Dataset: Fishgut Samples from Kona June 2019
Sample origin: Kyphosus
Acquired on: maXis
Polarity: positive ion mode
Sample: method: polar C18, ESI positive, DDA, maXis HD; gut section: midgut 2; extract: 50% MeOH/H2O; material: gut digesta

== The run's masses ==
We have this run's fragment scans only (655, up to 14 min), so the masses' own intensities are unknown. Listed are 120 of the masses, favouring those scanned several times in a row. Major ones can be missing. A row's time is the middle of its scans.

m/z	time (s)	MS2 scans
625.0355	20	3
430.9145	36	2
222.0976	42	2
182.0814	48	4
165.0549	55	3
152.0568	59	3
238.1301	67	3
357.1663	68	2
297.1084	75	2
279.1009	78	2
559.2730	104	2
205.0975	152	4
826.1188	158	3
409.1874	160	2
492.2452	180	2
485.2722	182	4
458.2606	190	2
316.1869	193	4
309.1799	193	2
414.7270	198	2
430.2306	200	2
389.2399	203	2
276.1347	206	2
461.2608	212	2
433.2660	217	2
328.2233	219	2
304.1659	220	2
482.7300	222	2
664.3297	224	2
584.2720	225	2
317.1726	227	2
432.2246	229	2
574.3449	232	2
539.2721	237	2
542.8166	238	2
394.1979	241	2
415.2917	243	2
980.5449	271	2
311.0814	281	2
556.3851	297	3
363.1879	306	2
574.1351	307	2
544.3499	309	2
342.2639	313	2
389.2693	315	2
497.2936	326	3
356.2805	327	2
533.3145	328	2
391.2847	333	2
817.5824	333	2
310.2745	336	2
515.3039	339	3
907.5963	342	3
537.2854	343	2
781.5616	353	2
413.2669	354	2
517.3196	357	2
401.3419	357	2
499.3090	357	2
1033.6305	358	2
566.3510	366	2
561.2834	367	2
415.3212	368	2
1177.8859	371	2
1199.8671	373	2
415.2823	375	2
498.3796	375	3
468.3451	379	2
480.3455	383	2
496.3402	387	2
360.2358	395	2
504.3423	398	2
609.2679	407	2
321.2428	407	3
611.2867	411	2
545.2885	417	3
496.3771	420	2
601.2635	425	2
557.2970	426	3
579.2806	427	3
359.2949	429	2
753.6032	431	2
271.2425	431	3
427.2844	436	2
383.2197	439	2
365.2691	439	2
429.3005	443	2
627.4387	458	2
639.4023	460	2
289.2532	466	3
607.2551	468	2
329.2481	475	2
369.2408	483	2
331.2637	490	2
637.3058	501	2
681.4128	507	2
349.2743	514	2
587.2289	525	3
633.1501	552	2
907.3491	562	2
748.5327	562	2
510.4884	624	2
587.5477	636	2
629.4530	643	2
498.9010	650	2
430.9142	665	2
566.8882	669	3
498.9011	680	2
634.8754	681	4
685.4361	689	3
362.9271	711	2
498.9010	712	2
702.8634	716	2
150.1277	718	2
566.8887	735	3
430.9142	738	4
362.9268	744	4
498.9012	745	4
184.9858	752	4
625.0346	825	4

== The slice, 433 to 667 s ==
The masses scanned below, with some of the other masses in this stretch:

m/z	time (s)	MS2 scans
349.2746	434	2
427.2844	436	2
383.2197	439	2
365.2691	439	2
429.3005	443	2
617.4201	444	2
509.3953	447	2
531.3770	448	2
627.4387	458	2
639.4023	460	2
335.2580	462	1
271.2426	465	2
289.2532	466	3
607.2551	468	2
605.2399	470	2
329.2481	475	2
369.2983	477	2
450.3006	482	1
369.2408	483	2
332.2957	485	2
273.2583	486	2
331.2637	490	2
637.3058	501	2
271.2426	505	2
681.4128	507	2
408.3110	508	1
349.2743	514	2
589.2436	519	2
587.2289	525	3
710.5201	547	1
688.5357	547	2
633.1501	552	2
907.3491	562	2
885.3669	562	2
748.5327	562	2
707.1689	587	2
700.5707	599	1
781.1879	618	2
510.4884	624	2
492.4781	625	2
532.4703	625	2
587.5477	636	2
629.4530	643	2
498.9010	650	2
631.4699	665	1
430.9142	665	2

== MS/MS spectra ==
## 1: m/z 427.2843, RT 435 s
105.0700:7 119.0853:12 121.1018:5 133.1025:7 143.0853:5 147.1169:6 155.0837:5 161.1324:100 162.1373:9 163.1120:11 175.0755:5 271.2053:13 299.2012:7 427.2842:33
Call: Formula candidates: C27H39O4+, score 0.64. If C27H39O4+: assigned product ions: 299.2012 C20H27O2+, 271.2053 C19H27O+, 175.0755 C11H11O2+, 163.1120 C11H15O+, 161.1324 C12H17+, 147.1169 C11H15+, 143.0853 C11H11+, 121.1018 C9H13+, 119.0853 C9H11+, 105.0700 C8H9+.

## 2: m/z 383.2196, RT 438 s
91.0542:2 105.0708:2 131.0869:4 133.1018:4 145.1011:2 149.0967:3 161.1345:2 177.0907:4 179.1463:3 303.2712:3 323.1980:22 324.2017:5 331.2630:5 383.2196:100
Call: Likely formula C22H32O4 ([M+Na]+, ion C22H32NaO4+).
Annotated peaks:
91.0542 = C7H7+
105.0708 = C8H9+
133.1018 = C10H13+
145.1011 = C11H13+
149.0967 = C10H13O+
177.0907 = C11H13O2+
323.1980 = C20H28NaO2+
383.2196 = precursor

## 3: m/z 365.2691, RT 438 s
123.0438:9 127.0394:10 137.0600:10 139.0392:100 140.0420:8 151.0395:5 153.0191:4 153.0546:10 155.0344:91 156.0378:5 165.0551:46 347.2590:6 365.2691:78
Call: Ion formula C22H37O4+; adduct and structure open. Likely class: Organooxygen compounds.
Annotated peaks:
123.0438 = C7H7O2+
127.0394 = C6H7O3+
137.0600 = C8H9O2+
139.0392 = C7H7O3+
151.0395 = C8H7O3+
153.0191 = C7H5O4+
153.0546 = C8H9O3+
155.0344 = C7H7O4+
165.0551 = C9H9O3+
347.2590 = C22H35O3+
365.2691 = precursor

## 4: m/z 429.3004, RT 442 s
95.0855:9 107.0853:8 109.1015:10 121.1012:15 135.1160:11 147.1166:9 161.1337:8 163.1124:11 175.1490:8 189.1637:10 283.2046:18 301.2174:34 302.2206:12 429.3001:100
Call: Ion formula C27H41O4+; adduct and structure open. Likely class: Prenol lipids.
Annotated peaks:
95.0855 = C7H11+
107.0853 = C8H11+
109.1015 = C8H13+
121.1012 = C9H13+
135.1160 = C10H15+
147.1166 = C11H15+
163.1124 = C11H15O+
175.1490 = C13H19+
189.1637 = C14H21+
301.2174 = C20H29O2+
429.3001 = precursor
Candidates for C27H40O4 [M+H]+, with the chance of each:
CC(=O)OC1CC2C3(C)CCCC(C)(C)C3CCC2(C)C2CC=C(C=O)C(C=O)C12C (12%)
other (88%)

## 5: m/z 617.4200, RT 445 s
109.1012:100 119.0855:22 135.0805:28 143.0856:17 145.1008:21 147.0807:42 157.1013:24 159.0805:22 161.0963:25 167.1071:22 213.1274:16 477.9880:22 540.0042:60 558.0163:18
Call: Likely formula C40H56O5 ([M+H]+, ion C40H57O5+). Likely class: Prenol lipids.
Annotated peaks:
109.1012 = C8H13+
119.0855 = C9H11+
135.0805 = C9H11O+
143.0856 = C11H11+
145.1008 = C11H13+
147.0807 = C10H11O+
157.1013 = C12H13+
159.0805 = C11H11O+
161.0963 = C11H13O+
167.1071 = C10H15O2+
213.1274 = C15H17O+
Candidates for C40H56O5 [M+H]+, with the chance of each:
Fucoxanthinol, CC(C=C=C1C(C)(C)CC(O)CC1(C)O)=CC=CC(C)=CC=CC=C(C)C=CC=C(C)C(=O)CC12OC1(C)CC(O)CC2(C)C (44%)
Allenicmytiloxanthin, CC(C=C=C1C(C)(C)CC(O)CC1(C)O)=CC=CC(C)=CC=CC=C(C)C=CC=C(C)C(O)=CC(=O)C1(C)CC(O)CC1(C)C (5%)
CC(C=CC=C(C)C=CC12OC1(C)CC(O)CC2(C)C)=CC=CC=C(C)C=CC=C(C=C=C1C(C)(C)CC(O)CC1(C)O)CO (5%)
other (46%)

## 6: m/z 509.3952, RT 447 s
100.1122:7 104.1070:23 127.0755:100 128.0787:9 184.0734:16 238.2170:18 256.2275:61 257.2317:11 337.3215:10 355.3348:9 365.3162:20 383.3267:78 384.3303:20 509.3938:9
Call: Level 4: C29H52N2O5 | [M+H]+.
Annotated peaks:
100.1122 = C6H14N+
104.1070 = C5H14NO+
127.0755 = C7H11O2+
238.2170 = C15H28NO+
256.2275 = C15H30NO2+
337.3215 = C21H41N2O+
365.3162 = C22H41N2O2+
383.3267 = C22H43N2O3+
509.3938 = precursor

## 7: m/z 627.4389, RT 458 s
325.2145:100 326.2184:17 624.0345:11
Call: Ion formula C40H60NaO4+; adduct and structure open.
Annotated peaks:
325.2145 = C20H30NaO2+

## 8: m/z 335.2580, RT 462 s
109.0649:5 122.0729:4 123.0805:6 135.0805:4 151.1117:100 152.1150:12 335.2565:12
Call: Ion formula probably C21H35O3+. A better scan would help confirm this.
Annotated peaks:
109.0649 = C7H9O+
123.0805 = C8H11O+
135.0805 = C9H11O+
151.1117 = C10H15O+
335.2565 = precursor

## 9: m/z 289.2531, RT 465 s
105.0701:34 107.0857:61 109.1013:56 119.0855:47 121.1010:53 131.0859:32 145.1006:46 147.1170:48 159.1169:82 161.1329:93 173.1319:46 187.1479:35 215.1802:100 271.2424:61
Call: Ion formula C20H33O+; adduct and structure open.
Annotated peaks:
105.0701 = C8H9+
107.0857 = C8H11+
109.1013 = C8H13+
119.0855 = C9H11+
121.1010 = C9H13+
131.0859 = C10H11+
145.1006 = C11H13+
147.1170 = C11H15+
159.1169 = C12H15+
161.1329 = C12H17+
173.1319 = C13H17+
187.1479 = C14H19+
215.1802 = C16H23+
271.2424 = C20H31+

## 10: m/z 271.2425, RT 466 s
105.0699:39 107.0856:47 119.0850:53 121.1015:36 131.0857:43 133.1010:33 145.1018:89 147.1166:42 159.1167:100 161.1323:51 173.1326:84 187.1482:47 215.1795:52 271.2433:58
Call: Ion formula C20H31+; adduct and structure open.
Annotated peaks:
105.0699 = C8H9+
107.0856 = C8H11+
119.0850 = C9H11+
121.1015 = C9H13+
131.0857 = C10H11+
133.1010 = C10H13+
145.1018 = C11H13+
147.1166 = C11H15+
159.1167 = C12H15+
161.1323 = C12H17+
173.1326 = C13H17+
187.1482 = C14H19+
215.1795 = C16H23+
271.2433 = precursor

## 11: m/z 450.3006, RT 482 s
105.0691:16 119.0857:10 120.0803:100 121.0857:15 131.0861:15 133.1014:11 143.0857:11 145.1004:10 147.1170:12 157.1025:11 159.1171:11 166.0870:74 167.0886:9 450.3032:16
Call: Tentative: FA 20:5 amide of phenylalanine (C29H39NO3, [M+H]+). Double-bond position and branching are not determined. (N-acyl amide).
Annotated peaks:
105.0691 = C8H9+
119.0857 = C9H11+
120.0803 = C8H10N+
131.0861 = C10H11+
133.1014 = C10H13+
143.0857 = C11H11+
145.1004 = C11H13+
147.1170 = C11H15+
159.1171 = C12H15+
166.0870 = C9H12NO2+
450.3032 = precursor

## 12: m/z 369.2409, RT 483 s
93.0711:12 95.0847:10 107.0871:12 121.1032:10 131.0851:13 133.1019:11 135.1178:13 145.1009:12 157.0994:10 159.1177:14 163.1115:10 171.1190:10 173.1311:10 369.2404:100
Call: Ion formula C22H34NaO3+; adduct and structure open.
Annotated peaks:
95.0847 = C7H11+
131.0851 = C10H11+
133.1019 = C10H13+
135.1178 = C10H15+
145.1009 = C11H13+
159.1177 = C12H15+
163.1115 = C11H15O+
369.2404 = precursor

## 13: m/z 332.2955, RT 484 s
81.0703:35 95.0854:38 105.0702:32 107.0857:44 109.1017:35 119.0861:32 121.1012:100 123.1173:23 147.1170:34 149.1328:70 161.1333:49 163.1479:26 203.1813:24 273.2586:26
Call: Ion formula C22H38NO+; adduct and structure open. Likely class: Prenol lipids.
Annotated peaks:
81.0703 = C6H9+
95.0854 = C7H11+
105.0702 = C8H9+
107.0857 = C8H11+
109.1017 = C8H13+
119.0861 = C9H11+
121.1012 = C9H13+
123.1173 = C9H15+
147.1170 = C11H15+
149.1328 = C11H17+
161.1333 = C12H17+
163.1479 = C12H19+
273.2586 = C20H33+

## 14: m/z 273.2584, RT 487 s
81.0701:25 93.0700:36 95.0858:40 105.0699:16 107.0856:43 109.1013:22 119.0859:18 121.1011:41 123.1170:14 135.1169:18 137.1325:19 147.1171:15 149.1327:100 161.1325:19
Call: Ion formula C20H33+; adduct and structure open.
Annotated peaks:
81.0701 = C6H9+
93.0700 = C7H9+
95.0858 = C7H11+
105.0699 = C8H9+
107.0856 = C8H11+
109.1013 = C8H13+
119.0859 = C9H11+
121.1011 = C9H13+
123.1170 = C9H15+
135.1169 = C10H15+
137.1325 = C10H17+
147.1171 = C11H15+
149.1327 = C11H17+
161.1325 = C12H17+

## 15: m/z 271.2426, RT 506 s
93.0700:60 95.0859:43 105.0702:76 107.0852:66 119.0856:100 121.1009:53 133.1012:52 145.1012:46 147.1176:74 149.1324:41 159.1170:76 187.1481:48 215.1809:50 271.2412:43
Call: Ion formula C20H31+; adduct and structure open.
Annotated peaks:
93.0700 = C7H9+
95.0859 = C7H11+
105.0702 = C8H9+
107.0852 = C8H11+
119.0856 = C9H11+
121.1009 = C9H13+
133.1012 = C10H13+
145.1012 = C11H13+
147.1176 = C11H15+
149.1324 = C11H17+
159.1170 = C12H15+
187.1481 = C14H19+
271.2412 = precursor

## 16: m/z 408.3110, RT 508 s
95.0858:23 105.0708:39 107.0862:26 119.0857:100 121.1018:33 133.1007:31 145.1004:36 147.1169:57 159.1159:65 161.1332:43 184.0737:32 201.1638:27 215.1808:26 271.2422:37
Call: By mass alone: 161.1332 C12H17+, 147.1169 C11H15+, 133.1007 C10H13+, 121.1018 C9H13+, 119.0857 C9H11+, 107.0862 C8H11+, 95.0858 C7H11+.

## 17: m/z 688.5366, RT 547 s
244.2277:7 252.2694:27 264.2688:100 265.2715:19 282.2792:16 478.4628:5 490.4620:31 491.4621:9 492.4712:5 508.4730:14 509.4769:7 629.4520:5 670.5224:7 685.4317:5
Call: A weak lead: HexCer 32:1;O3, C38H73NO9, [M+H]+.
Annotated peaks:
244.2277 = C14H30NO2+
252.2694 = C17H34N+
264.2688 = C18H34N+
282.2792 = C18H36NO+
478.4628 = C31H60NO2+
490.4620 = C32H60NO2+
491.4621 = C36H59+
508.4730 = C32H62NO3+

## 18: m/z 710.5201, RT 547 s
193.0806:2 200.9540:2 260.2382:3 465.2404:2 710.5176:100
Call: Comes out with scan 17, and together they fit one molecule, C38H73NO9, as [M+H]+ there and [M+Na]+ here. The ion is then C38H73NNaO9+.

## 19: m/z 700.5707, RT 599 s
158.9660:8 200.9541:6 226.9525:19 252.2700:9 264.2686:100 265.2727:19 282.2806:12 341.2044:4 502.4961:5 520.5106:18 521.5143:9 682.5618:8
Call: [M+H]+ of HexCer 18:1;O2/16:0, C40H77NO8 (rule-based lipid annotation).
Annotated peaks:
264.2686 = C18H34N+
520.5106 = C34H66NO2+
682.5618 = C40H76NO7+

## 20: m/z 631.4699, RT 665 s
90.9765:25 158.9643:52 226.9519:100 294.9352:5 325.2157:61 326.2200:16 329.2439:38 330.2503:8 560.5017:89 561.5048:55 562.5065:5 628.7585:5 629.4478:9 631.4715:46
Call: Ion formula probably C40H64NaO4+. Some main peaks are unassigned, so the spectrum may be mixed.

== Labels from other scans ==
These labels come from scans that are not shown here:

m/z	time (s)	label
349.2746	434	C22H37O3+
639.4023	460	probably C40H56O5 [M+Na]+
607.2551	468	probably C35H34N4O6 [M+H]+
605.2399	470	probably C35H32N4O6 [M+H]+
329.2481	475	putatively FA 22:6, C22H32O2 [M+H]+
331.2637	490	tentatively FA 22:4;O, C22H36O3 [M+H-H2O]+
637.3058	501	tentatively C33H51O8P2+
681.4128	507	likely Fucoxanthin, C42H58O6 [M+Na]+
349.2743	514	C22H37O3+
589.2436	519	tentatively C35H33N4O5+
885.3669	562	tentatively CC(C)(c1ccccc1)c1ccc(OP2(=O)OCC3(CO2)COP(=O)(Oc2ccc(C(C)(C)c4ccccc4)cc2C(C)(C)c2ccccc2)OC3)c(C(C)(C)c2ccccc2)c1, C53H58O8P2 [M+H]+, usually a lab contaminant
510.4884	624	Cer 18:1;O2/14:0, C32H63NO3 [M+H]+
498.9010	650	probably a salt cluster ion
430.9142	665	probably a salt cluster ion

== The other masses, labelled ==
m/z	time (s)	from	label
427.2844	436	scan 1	unassigned
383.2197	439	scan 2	probably C22H32O4 [M+Na]+
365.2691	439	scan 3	C22H37O4+
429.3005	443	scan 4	C27H41O4+
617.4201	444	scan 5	probably C40H56O5 [M+H]+
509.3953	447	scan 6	probably C29H52N2O5 [M+H]+
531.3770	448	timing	probably [M+Na]+ of the molecule that gives 509.3953 (C29H52N2O5)
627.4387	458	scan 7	C40H60NaO4+
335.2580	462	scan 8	tentatively C21H35O3+
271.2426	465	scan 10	C20H31+
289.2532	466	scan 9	C20H33O+
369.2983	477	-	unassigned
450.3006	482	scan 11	tentatively FA 20:5 amide of phenylalanine or an isomer, C29H39NO3 [M+H]+
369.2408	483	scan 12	C22H34NaO3+
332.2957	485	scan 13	C22H38NO+
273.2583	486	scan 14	C20H33+
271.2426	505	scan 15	C20H31+
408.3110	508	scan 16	unassigned
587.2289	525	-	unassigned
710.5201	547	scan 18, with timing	probably [M+Na]+ of the molecule that gives 688.5357 (tentatively HexCer 32:1;O3)
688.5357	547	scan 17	tentatively HexCer 32:1;O3, C38H73NO9 [M+H]+
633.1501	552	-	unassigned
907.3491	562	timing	probably [M+Na]+ of the molecule that gives 885.3669 (C53H58O8P2), usually a lab contaminant
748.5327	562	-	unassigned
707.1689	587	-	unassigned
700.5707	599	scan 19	HexCer 18:1;O2/16:0, C40H77NO8 [M+H]+
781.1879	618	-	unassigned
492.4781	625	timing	probably [M+H-H2O]+ of the molecule that gives 510.4884 (Cer 18:1;O2/14:0)
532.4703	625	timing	probably [M+Na]+ of the molecule that gives 510.4884 (Cer 18:1;O2/14:0)
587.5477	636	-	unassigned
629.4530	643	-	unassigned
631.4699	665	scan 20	tentatively C40H64NaO4+ (the spectrum may be mixed)

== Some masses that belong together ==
- At 447 s, 2 masses probably come from one molecule, C29H52N2O5: 509.3953 [M+H]+ and 531.3770 [M+Na]+.
- At 547 s, 2 masses probably come from one molecule, tentatively HexCer 32:1;O3 (C38H73NO9): 688.5357 [M+H]+ and 710.5201 [M+Na]+.
- At 562 s, 2 masses probably come from one molecule, tentatively CC(C)(c1ccccc1)c1ccc(OP2(=O)OCC3(CO2)COP(=O)(Oc2ccc(C(C)(C)c4ccccc4)cc2C(C)(C)c2ccccc2)OC3)c(C(C)(C)c2ccccc2)c1 (C53H58O8P2), usually a lab contaminant: 885.3669 [M+H]+ and 907.3491 [M+Na]+.
- At 624 s, 3 masses probably come from one molecule, Cer 18:1;O2/14:0 (C32H63NO3): 510.4884 [M+H]+, 532.4703 [M+Na]+ and 492.4781 [M+H-H2O]+.